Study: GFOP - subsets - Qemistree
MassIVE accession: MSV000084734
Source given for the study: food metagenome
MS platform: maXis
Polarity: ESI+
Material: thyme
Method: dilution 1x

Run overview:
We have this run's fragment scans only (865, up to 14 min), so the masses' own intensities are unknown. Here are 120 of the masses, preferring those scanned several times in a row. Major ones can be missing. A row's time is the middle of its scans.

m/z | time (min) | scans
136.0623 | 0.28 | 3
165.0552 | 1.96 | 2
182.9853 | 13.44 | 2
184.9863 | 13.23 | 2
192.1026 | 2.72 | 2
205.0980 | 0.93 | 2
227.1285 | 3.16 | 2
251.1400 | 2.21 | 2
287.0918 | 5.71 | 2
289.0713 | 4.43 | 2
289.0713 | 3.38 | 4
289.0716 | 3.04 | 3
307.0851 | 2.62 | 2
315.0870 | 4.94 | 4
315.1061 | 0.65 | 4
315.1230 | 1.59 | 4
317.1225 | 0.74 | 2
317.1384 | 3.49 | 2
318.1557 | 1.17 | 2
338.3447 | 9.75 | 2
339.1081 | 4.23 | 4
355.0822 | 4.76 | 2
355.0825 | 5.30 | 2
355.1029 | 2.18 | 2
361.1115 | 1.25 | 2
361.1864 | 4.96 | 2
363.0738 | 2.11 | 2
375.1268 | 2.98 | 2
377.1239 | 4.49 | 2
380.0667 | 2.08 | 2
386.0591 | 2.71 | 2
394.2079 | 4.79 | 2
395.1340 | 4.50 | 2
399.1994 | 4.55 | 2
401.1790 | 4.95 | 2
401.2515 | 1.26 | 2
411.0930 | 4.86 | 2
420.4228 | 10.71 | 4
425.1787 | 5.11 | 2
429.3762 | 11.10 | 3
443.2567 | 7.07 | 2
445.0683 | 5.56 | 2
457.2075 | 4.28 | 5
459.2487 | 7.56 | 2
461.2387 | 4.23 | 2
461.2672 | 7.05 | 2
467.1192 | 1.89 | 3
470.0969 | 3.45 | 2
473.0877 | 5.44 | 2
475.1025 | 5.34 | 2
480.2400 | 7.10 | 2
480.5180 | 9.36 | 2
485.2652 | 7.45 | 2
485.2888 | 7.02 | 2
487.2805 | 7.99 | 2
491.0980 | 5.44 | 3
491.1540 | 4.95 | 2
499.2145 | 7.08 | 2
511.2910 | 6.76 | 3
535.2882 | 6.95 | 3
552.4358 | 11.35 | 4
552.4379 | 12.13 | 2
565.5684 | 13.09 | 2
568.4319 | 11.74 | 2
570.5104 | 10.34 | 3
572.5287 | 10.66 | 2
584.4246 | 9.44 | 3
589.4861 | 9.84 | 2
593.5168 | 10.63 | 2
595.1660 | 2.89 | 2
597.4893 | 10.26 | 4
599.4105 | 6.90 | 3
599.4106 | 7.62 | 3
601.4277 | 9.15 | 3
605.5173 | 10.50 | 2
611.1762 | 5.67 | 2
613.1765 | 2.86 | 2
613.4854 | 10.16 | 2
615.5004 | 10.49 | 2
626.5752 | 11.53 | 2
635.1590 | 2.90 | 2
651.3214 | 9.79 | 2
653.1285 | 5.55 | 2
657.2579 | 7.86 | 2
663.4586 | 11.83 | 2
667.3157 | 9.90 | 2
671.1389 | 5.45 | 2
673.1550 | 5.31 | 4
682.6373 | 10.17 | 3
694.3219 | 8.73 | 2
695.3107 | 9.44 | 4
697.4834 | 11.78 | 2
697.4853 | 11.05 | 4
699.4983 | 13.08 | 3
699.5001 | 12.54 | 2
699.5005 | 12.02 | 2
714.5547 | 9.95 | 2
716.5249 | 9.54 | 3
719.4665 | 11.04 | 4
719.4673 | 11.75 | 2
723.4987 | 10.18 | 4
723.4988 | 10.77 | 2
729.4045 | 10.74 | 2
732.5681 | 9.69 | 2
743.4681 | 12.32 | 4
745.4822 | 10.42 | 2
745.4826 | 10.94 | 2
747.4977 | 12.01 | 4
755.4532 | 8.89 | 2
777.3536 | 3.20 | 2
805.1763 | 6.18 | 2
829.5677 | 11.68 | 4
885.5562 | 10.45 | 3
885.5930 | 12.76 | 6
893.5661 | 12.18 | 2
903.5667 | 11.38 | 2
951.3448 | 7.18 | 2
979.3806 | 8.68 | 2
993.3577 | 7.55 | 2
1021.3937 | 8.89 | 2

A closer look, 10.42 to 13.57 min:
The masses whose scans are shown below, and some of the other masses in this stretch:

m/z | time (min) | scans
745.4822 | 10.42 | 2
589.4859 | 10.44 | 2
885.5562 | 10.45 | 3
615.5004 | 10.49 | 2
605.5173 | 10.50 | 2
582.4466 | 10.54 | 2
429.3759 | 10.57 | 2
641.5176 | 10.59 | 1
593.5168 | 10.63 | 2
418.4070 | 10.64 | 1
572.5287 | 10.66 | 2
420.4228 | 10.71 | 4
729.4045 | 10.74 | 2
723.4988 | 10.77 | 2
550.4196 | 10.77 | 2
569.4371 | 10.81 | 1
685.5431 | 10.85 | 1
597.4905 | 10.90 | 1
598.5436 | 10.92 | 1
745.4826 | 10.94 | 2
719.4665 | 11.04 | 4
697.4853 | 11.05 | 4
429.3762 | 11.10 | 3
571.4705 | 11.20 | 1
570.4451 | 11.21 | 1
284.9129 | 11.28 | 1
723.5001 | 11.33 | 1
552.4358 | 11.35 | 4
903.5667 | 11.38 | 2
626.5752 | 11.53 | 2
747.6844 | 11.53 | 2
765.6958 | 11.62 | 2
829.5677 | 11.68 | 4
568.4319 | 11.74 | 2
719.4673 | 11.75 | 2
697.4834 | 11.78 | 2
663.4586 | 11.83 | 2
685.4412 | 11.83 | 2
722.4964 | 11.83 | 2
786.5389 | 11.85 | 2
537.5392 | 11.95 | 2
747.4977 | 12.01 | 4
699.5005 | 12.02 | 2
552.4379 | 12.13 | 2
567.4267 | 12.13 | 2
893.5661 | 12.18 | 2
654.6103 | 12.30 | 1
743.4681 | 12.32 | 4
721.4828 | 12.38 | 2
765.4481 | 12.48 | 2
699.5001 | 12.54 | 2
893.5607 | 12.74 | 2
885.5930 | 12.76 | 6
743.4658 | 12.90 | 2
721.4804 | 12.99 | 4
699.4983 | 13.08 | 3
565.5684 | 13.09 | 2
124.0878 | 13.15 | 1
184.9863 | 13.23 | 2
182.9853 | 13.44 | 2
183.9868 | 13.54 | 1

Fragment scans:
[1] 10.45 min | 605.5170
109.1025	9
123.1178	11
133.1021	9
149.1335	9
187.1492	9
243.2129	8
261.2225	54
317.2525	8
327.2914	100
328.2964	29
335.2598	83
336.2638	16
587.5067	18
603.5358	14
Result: C38H69O5+; most likely C38H68O5 as [M+H]+. No structure assigned.
Annotated peaks:
- 109.1025: C8H13+
- 123.1178: C9H15+
- 133.1021: C10H13+
- 149.1335: C11H17+
- 187.1492: C14H19+
- 243.2129: C18H27+
- 261.2225: C18H29O+
- 327.2914: C20H39O3+
- 335.2598: C21H35O3+
- 587.5067: C38H67O4+ loss of H2O

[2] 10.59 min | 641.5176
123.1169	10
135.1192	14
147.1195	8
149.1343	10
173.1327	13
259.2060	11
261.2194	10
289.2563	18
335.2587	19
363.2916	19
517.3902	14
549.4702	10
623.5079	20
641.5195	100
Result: Tentative composition C41H69O5+. This spectrum alone may not be enough to confirm it.

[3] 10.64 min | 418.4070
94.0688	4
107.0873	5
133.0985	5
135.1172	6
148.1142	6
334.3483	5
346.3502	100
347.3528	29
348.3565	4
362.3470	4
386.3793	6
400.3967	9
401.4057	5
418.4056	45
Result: Ranked ion formulas (unconfirmed): C28H52NO+ 0.85. If right, neutral C28H51NO, [M+H]+. If C28H52NO+: assigned ions: 400.3967 C28H50N+, 386.3793 C27H48N+, 346.3502 C24H44N+, 334.3483 C23H44N+, 135.1172 C10H15+.

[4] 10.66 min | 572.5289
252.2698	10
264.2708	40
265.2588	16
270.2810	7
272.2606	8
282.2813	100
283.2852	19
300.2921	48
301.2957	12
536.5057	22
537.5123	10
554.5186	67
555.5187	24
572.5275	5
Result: C34H70NO5+; most likely C34H69NO5 as [M+H]+. No structure assigned.
Annotated peaks:
- 252.2698: C17H34N+
- 264.2708: C18H34N+
- 270.2810: C17H36NO+
- 272.2606: C16H34NO2+
- 282.2813: C18H36NO+
- 300.2921: C18H38NO2+
- 536.5057: C34H66NO3+ loss of 2 H2O
- 554.5186: C34H68NO4+ loss of H2O
- 572.5275: C34H70NO5+ precursor

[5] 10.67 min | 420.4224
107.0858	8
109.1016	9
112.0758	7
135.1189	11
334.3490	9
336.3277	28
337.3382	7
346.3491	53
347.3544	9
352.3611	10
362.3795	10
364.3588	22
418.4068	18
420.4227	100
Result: Level 4: C28H53NO | [M+H]+.
Annotated peaks:
- 107.0858: C8H11+
- 109.1016: C8H13+
- 112.0758: C6H10NO+
- 334.3490: C23H44N+ loss of C5H10O
- 336.3277: C22H42NO+ loss of C6H12
- 346.3491: C24H44N+ loss of C4H10O
- 362.3795: C25H48N+ loss of C3H6O
- 364.3588: C24H46NO+ loss of C4H8
- 420.4227: C28H54NO+ precursor

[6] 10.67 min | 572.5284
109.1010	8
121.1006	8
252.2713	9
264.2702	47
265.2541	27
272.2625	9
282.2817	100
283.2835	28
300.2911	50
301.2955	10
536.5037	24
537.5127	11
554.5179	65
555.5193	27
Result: C34H70NO5+; most likely C34H69NO5 as [M+H]+. No structure assigned.
Annotated peaks:
- 109.1010: C8H13+
- 264.2702: C18H34N+
- 265.2541: C18H33O+
- 282.2817: C18H36NO+
- 300.2911: C18H38NO2+
- 536.5037: C34H66NO3+ loss of 2 H2O
- 554.5179: C34H68NO4+ loss of H2O

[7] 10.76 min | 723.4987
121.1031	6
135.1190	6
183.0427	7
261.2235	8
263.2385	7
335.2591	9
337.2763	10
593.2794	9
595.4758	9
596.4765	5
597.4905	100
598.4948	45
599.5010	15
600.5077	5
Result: C41H72O8P+; most likely C41H71O8P as [M+H]+. No structure assigned.
Annotated peaks:
- 183.0427: C5H12O5P+
- 261.2235: C18H29O+
- 263.2385: C18H31O+
- 335.2591: C21H35O3+
- 337.2763: C21H37O3+
Ranked candidates for C41H71O8P [M+H]+:
- 0.47 CCC=CCC=CCC=CCCCCCCCC(=O)OC(COC(=O)CCCCCCCC=CCC=CCCCCC)COP(=O)(O)OCC
- 0.53 not listed

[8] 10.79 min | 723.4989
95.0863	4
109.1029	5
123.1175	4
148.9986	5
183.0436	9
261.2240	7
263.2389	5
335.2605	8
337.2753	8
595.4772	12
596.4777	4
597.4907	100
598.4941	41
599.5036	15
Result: C41H72O8P+; most likely C41H71O8P as [M+H]+. No structure assigned.
Annotated peaks:
- 95.0863: C7H11+
- 123.1175: C9H15+
- 183.0436: C5H12O5P+
- 261.2240: C18H29O+
- 263.2389: C18H31O+
- 335.2605: C21H35O3+
- 337.2753: C21H37O3+
- 595.4772: C39H63O4+
- 599.5036: C39H67O4+
Ranked candidates for C41H71O8P [M+H]+:
- 0.47 CCC=CCC=CCC=CCCCCCCCC(=O)OC(COC(=O)CCCCCCCC=CCC=CCCCCC)COP(=O)(O)OCC
- 0.53 not listed

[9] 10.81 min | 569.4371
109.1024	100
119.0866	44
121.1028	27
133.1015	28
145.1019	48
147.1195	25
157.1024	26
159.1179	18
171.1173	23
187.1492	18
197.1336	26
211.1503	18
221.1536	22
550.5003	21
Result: C40H57O2+; most likely C40H56O2 as [M+H]+. No structure assigned.
Annotated peaks:
- 109.1024: C8H13+
- 119.0866: C9H11+
- 133.1015: C10H13+
- 145.1019: C11H13+
- 157.1024: C12H13+
- 159.1179: C12H15+
- 171.1173: C13H15+
- 187.1492: C14H19+
- 197.1336: C15H17+
- 211.1503: C16H19+
- 221.1536: C14H21O2+

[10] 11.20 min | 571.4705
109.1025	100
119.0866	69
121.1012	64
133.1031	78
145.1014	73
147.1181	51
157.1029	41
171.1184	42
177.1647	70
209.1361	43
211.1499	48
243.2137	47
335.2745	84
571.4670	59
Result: Fragments with one fitting formula: 171.1184 C13H15+, 147.1181 C11H15+, 145.1014 C11H13+, 121.1012 C9H13+, 119.0866 C9H11+, 109.1025 C8H13+.

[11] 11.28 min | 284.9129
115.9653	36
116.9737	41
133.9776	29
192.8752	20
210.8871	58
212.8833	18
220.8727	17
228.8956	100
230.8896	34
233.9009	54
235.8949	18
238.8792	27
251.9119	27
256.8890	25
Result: Reads as inorganic or metal-containing ion.

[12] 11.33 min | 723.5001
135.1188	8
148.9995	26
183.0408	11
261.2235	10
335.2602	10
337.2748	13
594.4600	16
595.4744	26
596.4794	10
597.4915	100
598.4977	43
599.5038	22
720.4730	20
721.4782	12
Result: C41H72O8P+; most likely C41H71O8P as [M+H]+. No structure assigned.
Annotated peaks:
- 148.9995: C4H6O4P+
- 261.2235: C18H29O+
- 335.2602: C21H35O3+
- 337.2748: C21H37O3+
- 599.5038: C39H67O4+
Ranked candidates for C41H71O8P [M+H]+:
- 0.47 CCC=CCC=CCC=CCCCCCCCC(=O)OC(COC(=O)CCCCCCCC=CCC=CCCCCC)COP(=O)(O)OCC
- 0.53 not listed

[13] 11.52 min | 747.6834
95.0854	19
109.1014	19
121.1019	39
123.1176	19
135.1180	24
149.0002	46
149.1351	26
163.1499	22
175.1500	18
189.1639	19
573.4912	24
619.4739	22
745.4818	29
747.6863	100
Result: Fragments with one fitting formula: 135.1180 C10H15+, 123.1176 C9H15+, 121.1019 C9H13+, 109.1014 C8H13+, 95.0854 C7H11+.

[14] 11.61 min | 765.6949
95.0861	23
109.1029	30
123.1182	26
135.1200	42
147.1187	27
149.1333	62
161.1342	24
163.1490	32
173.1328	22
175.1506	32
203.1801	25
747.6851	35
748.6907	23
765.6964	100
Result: Losses from the precursor: H2O to 747.6851. Fragments with one fitting formula: 173.1328 C13H17+, 163.1490 C12H19+, 149.1333 C11H17+, 123.1182 C9H15+, 95.0861 C7H11+.

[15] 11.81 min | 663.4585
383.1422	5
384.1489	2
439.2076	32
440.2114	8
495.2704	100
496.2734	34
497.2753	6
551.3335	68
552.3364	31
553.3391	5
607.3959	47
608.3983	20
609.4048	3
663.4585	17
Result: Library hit: Tris(2,4-di-tert-butylphenyl)phosphate; C42H63O4P; [M+H]+; CC(C)(C)c1ccc(OP(=O)(Oc2ccc(C(C)(C)C)cc2C(C)(C)C)Oc2ccc(C(C)(C)C)cc2C(C)(C)C)c(C(C)(C)C)c1.
Annotated peaks:
- 383.1422: C22H24O4P+
- 439.2076: C26H32O4P+
- 495.2704: C30H40O4P+
- 551.3335: C34H48O4P+
- 607.3959: C38H56O4P+ loss of C4H8
- 663.4585: C42H64O4P+ precursor

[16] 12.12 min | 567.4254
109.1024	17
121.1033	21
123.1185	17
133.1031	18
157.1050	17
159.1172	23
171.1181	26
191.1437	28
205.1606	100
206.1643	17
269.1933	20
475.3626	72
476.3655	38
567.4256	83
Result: Fragments with one fitting formula: 171.1181 C13H15+, 159.1172 C12H15+, 109.1024 C8H13+.

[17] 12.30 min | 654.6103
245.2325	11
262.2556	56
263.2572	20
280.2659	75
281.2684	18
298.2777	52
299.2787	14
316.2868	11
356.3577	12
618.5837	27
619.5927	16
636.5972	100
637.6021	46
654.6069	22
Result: C40H80NO5+; most likely C40H79NO5 as [M+H]+. No structure assigned.
Annotated peaks:
- 262.2556: C18H32N+
- 280.2659: C18H34NO+
- 316.2868: C18H38NO3+
- 618.5837: C40H76NO3+ loss of 2 H2O
- 636.5972: C40H78NO4+ loss of H2O
- 654.6069: C40H80NO5+ precursor

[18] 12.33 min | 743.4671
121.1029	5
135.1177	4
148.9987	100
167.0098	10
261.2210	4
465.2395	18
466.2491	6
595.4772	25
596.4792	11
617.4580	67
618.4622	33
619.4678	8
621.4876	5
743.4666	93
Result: C41H69NaO8P+; most likely C41H69O8P as [M+Na]+. No structure assigned.
Annotated peaks:
- 135.1177: C10H15+
- 148.9987: C2H7NaO4P+
- 595.4772: C39H63O4+
- 621.4876: C39H66NaO4+
- 743.4666: C41H69NaO8P+ precursor
Ranked candidates for C41H69O8P [M+Na]+:
- 0.52 CCC=CCC=CCC=CCCCCCCCC(=O)OCC(COP(=O)(O)OCC)OC(=O)CCCCCCCC=CCC=CCC=CCC
- 0.11 CCC=CCC=CCC=CCCCCCCCCCC(=O)OC(COC(=O)CCCCCC=CCC=CCC=CCC)COP(=O)(O)OCC
- 0.37 not listed

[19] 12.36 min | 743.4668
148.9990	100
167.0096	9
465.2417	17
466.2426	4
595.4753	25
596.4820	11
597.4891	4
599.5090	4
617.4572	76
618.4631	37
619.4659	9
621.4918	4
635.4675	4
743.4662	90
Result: C41H69NaO8P+; most likely C41H69O8P as [M+Na]+. No structure assigned.
Annotated peaks:
- 148.9990: C2H7NaO4P+
- 167.0096: C2H9NaO5P+
- 743.4662: C41H69NaO8P+ precursor
Ranked candidates for C41H69O8P [M+Na]+:
- 0.52 CCC=CCC=CCC=CCCCCCCCC(=O)OCC(COP(=O)(O)OCC)OC(=O)CCCCCCCC=CCC=CCC=CCC
- 0.11 CCC=CCC=CCC=CCCCCCCCCCC(=O)OC(COC(=O)CCCCCC=CCC=CCC=CCC)COP(=O)(O)OCC
- 0.37 not listed

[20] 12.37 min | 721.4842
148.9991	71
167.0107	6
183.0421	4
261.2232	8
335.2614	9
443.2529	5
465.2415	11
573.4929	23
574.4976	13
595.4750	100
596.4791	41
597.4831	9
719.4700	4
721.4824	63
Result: C39H71NaO8P+; most likely C39H71O8P as [M+Na]+. No structure assigned.
Annotated peaks:
- 261.2232: C18H29O+
- 335.2614: C21H35O3+
- 443.2529: C21H41NaO6P+
- 465.2415: C23H39NaO6P+
- 573.4929: C37H65O4+
- 721.4824: C39H71NaO8P+ precursor

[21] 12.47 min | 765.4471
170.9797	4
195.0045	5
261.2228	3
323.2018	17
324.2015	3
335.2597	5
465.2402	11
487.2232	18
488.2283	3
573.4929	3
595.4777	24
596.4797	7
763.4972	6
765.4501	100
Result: Unassigned.

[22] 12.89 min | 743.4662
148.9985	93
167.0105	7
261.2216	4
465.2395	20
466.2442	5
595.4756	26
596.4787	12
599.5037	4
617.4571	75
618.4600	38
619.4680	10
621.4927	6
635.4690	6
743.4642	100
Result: C41H69NaO8P+; most likely C41H69O8P as [M+Na]+. No structure assigned.
Annotated peaks:
- 148.9985: C2H7NaO4P+
- 743.4642: C41H69NaO8P+ precursor
Ranked candidates for C41H69O8P [M+Na]+:
- 0.52 CCC=CCC=CCC=CCCCCCCCC(=O)OCC(COP(=O)(O)OCC)OC(=O)CCCCCCCC=CCC=CCC=CCC
- 0.11 CCC=CCC=CCC=CCCCCCCCCCC(=O)OC(COC(=O)CCCCCC=CCC=CCC=CCC)COP(=O)(O)OCC
- 0.37 not listed

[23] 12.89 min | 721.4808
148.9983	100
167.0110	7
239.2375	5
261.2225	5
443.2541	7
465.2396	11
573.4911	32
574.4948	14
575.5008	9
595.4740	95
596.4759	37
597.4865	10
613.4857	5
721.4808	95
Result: C39H71NaO8P+; most likely C39H71O8P as [M+Na]+. No structure assigned.
Annotated peaks:
- 148.9983: C2H7NaO4P+
- 239.2375: C16H31O+
- 261.2225: C18H29O+
- 443.2541: C21H41NaO6P+
- 465.2396: C23H39NaO6P+
- 597.4865: C37H66NaO4+
- 721.4808: C39H71NaO8P+ precursor

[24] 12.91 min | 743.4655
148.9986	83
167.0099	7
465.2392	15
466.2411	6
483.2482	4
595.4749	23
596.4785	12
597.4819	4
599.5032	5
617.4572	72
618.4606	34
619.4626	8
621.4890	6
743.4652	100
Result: C41H69NaO8P+; most likely C41H69O8P as [M+Na]+. No structure assigned. Likely class: Glycerophospholipids.
Annotated peaks:
- 148.9986: C2H7NaO4P+
- 483.2482: C23H41NaO7P+
- 596.4785: C37H65NaO4+•
- 621.4890: C39H66NaO4+
- 743.4652: C41H69NaO8P+ precursor
Ranked candidates for C41H69O8P [M+Na]+:
- 0.52 CCC=CCC=CCC=CCCCCCCCC(=O)OCC(COP(=O)(O)OCC)OC(=O)CCCCCCCC=CCC=CCC=CCC
- 0.11 CCC=CCC=CCC=CCCCCCCCCCC(=O)OC(COC(=O)CCCCCC=CCC=CCC=CCC)COP(=O)(O)OCC
- 0.37 not listed

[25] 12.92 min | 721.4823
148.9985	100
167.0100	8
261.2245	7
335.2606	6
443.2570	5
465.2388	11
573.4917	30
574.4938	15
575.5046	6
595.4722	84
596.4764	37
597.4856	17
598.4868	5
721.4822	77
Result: C39H71NaO8P+; most likely C39H71O8P as [M+Na]+. No structure assigned.
Annotated peaks:
- 148.9985: C2H7NaO4P+
- 335.2606: C21H35O3+
- 465.2388: C23H39NaO6P+
- 573.4917: C37H65O4+
- 597.4856: C37H66NaO4+
- 721.4822: C39H71NaO8P+ precursor

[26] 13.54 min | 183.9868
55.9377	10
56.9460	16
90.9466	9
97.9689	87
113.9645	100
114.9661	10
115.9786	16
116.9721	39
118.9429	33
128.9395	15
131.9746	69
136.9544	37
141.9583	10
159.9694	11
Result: Reads as inorganic or metal-containing ion.

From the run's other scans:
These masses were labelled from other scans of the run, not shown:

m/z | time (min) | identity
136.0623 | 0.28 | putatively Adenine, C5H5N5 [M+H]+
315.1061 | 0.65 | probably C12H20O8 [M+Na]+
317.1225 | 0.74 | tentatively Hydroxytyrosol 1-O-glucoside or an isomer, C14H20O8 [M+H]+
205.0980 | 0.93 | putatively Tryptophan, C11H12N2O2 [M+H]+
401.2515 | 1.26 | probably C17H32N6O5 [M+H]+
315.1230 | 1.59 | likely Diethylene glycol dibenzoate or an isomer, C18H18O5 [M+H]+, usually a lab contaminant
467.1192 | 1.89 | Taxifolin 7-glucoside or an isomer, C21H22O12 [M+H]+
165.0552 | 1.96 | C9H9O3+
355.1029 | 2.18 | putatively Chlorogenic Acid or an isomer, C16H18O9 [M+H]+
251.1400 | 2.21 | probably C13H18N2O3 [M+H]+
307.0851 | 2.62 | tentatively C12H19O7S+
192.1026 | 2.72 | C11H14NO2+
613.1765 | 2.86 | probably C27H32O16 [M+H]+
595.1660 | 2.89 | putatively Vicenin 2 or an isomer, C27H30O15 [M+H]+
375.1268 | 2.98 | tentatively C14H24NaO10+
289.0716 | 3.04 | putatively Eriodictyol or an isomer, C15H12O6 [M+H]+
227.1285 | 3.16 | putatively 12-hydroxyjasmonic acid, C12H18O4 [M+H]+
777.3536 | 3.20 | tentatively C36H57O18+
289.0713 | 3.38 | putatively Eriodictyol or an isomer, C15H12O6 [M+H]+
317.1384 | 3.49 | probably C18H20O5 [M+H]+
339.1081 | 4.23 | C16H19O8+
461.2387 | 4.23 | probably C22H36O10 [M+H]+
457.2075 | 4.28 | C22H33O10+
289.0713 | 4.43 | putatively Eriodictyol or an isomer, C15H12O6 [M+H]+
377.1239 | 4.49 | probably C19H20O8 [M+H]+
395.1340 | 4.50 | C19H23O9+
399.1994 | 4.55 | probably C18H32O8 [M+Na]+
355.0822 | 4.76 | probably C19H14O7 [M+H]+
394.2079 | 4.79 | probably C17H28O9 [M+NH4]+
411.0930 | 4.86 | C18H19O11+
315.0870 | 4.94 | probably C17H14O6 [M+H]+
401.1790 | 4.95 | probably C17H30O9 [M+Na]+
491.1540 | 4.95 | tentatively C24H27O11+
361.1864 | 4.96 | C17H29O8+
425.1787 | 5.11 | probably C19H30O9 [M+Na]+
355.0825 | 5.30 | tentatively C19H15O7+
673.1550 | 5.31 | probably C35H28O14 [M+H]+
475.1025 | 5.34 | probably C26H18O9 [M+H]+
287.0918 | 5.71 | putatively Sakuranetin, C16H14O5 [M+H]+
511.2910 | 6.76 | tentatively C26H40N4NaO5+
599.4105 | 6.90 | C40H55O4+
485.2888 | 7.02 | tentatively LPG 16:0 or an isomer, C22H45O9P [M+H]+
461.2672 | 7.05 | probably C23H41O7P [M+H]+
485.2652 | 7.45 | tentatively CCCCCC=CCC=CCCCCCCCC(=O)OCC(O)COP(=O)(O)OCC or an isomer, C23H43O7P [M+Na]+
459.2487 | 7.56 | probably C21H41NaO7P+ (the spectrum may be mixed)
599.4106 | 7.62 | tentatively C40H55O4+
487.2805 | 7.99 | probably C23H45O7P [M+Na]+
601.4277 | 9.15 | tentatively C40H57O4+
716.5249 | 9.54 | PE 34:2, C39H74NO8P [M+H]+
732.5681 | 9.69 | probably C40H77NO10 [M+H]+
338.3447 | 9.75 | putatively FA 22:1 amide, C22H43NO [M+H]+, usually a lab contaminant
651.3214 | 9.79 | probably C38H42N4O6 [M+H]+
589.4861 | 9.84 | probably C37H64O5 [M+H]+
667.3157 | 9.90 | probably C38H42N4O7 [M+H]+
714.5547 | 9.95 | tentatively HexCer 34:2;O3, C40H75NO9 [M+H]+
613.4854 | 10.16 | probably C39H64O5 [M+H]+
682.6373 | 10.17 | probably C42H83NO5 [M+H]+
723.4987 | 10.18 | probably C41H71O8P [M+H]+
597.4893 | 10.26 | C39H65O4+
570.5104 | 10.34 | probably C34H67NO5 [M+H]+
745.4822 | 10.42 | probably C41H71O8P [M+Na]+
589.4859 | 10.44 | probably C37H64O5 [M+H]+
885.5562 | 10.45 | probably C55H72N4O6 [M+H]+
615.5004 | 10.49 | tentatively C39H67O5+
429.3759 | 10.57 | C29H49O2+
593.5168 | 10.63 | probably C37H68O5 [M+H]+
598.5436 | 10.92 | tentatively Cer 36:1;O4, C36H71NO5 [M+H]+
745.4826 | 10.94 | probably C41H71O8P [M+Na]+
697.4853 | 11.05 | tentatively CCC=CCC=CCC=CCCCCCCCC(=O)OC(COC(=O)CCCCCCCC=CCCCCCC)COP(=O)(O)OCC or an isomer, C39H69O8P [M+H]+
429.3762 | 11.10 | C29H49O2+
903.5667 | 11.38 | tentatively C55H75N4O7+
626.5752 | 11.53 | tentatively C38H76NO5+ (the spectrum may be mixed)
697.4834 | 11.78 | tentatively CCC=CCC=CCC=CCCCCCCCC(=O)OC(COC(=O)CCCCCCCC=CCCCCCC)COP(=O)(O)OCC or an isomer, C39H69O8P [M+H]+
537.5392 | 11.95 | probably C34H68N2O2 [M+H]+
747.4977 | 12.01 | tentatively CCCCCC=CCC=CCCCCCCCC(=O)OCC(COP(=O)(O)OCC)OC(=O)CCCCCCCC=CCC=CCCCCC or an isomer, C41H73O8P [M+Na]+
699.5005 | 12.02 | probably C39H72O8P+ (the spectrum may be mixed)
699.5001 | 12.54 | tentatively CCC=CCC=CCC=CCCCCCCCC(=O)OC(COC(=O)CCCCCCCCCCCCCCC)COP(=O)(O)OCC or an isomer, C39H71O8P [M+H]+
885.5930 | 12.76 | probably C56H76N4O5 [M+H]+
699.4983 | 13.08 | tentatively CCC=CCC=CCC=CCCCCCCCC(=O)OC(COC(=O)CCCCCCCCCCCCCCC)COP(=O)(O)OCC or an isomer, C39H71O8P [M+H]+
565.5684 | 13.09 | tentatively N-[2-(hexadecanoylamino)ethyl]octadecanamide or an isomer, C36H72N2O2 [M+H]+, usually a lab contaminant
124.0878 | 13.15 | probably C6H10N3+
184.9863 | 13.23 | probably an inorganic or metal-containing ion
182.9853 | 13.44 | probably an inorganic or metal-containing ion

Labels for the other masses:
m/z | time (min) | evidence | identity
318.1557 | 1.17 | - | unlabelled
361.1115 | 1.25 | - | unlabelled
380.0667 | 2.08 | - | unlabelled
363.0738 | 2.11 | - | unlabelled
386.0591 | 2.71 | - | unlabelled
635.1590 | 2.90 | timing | probably [M+Na]+ of the molecule that gives 613.1765 (C27H32O16)
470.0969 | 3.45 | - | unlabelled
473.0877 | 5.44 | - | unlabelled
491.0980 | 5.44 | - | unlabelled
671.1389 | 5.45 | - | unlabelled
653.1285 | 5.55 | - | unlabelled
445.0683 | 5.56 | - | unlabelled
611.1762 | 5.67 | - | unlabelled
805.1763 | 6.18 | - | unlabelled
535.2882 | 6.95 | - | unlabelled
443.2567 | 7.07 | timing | probably [M+H-H2O]+ of the molecule that gives 461.2672 (C23H41O7P)
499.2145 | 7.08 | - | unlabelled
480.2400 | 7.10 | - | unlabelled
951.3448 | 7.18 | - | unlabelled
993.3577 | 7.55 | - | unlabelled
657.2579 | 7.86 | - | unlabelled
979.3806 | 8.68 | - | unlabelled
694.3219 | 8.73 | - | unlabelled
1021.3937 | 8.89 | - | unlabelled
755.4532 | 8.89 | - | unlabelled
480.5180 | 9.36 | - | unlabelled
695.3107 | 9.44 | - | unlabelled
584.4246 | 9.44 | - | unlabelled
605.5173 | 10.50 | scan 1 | probably C38H68O5 [M+H]+
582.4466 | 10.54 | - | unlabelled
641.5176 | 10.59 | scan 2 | tentatively C41H69O5+
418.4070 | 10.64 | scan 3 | unlabelled
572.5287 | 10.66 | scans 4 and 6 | probably C34H69NO5 [M+H]+
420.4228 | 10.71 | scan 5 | probably C28H53NO [M+H]+
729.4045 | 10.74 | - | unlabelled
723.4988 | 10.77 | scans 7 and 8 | probably C41H71O8P [M+H]+
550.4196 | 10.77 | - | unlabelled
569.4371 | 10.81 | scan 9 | probably C40H56O2 [M+H]+
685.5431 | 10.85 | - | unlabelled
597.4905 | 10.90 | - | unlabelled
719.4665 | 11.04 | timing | probably [M+Na]+ of the molecule that gives 697.4853 (C39H69O8P)
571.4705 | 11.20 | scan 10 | unlabelled
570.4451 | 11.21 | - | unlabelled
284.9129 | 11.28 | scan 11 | probably an inorganic or metal-containing ion
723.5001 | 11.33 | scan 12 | probably C41H71O8P [M+H]+
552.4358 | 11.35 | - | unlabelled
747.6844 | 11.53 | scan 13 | unlabelled
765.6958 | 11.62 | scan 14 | unlabelled
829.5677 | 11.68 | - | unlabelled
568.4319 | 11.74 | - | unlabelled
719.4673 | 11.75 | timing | probably [M+Na]+ of the molecule that gives 697.4834 (C39H69O8P)
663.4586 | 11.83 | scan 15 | putatively Tris(2,4-di-tert-butylphenyl)phosphate, C42H63O4P [M+H]+, usually a lab contaminant
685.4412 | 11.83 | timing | probably [M+Na]+ of the molecule that gives 663.4586 (putatively Tris(2,4-di-tert-butylphenyl)phosphate), usually a lab contaminant
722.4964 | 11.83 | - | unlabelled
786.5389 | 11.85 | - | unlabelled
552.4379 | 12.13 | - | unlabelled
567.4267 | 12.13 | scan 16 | unlabelled
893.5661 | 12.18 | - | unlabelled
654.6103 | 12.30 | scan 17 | probably C40H79NO5 [M+H]+
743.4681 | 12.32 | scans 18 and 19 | probably C41H69O8P [M+Na]+
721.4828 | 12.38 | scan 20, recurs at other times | probably C39H71O8P [M+Na]+ (perhaps background, or a peak's tail)
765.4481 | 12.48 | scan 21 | unlabelled
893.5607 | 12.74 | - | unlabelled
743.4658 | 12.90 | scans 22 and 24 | probably C41H69O8P [M+Na]+
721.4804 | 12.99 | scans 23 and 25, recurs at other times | probably C39H71O8P [M+Na]+ (perhaps background, or a peak's tail)
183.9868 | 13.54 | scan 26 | probably an inorganic or metal-containing ion

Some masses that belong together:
- At 2.86 min, 2 masses probably come from one molecule, C27H32O16: 613.1765 [M+H]+ and 635.1590 [M+Na]+.
- At 7.05 min, 2 masses probably come from one molecule, C23H41O7P: 461.2672 [M+H]+ and 443.2567 [M+H-H2O]+.
- At 11.05 min, 2 masses probably come from one molecule, tentatively CCC=CCC=CCC=CCCCCCCCC(=O)OC(COC(=O)CCCCCCCC=CCCCCCC)COP(=O)(O)OCC or an isomer (C39H69O8P): 697.4853 [M+H]+ and 719.4665 [M+Na]+.
- At 11.78 min, 2 masses probably come from one molecule, tentatively CCC=CCC=CCC=CCCCCCCCC(=O)OC(COC(=O)CCCCCCCC=CCCCCCC)COP(=O)(O)OCC or an isomer (C39H69O8P): 697.4834 [M+H]+ and 719.4673 [M+Na]+.
- At 11.83 min, 2 masses probably come from one molecule, putatively Tris(2,4-di-tert-butylphenyl)phosphate (C42H63O4P), usually a lab contaminant: 663.4586 [M+H]+ and 685.4412 [M+Na]+.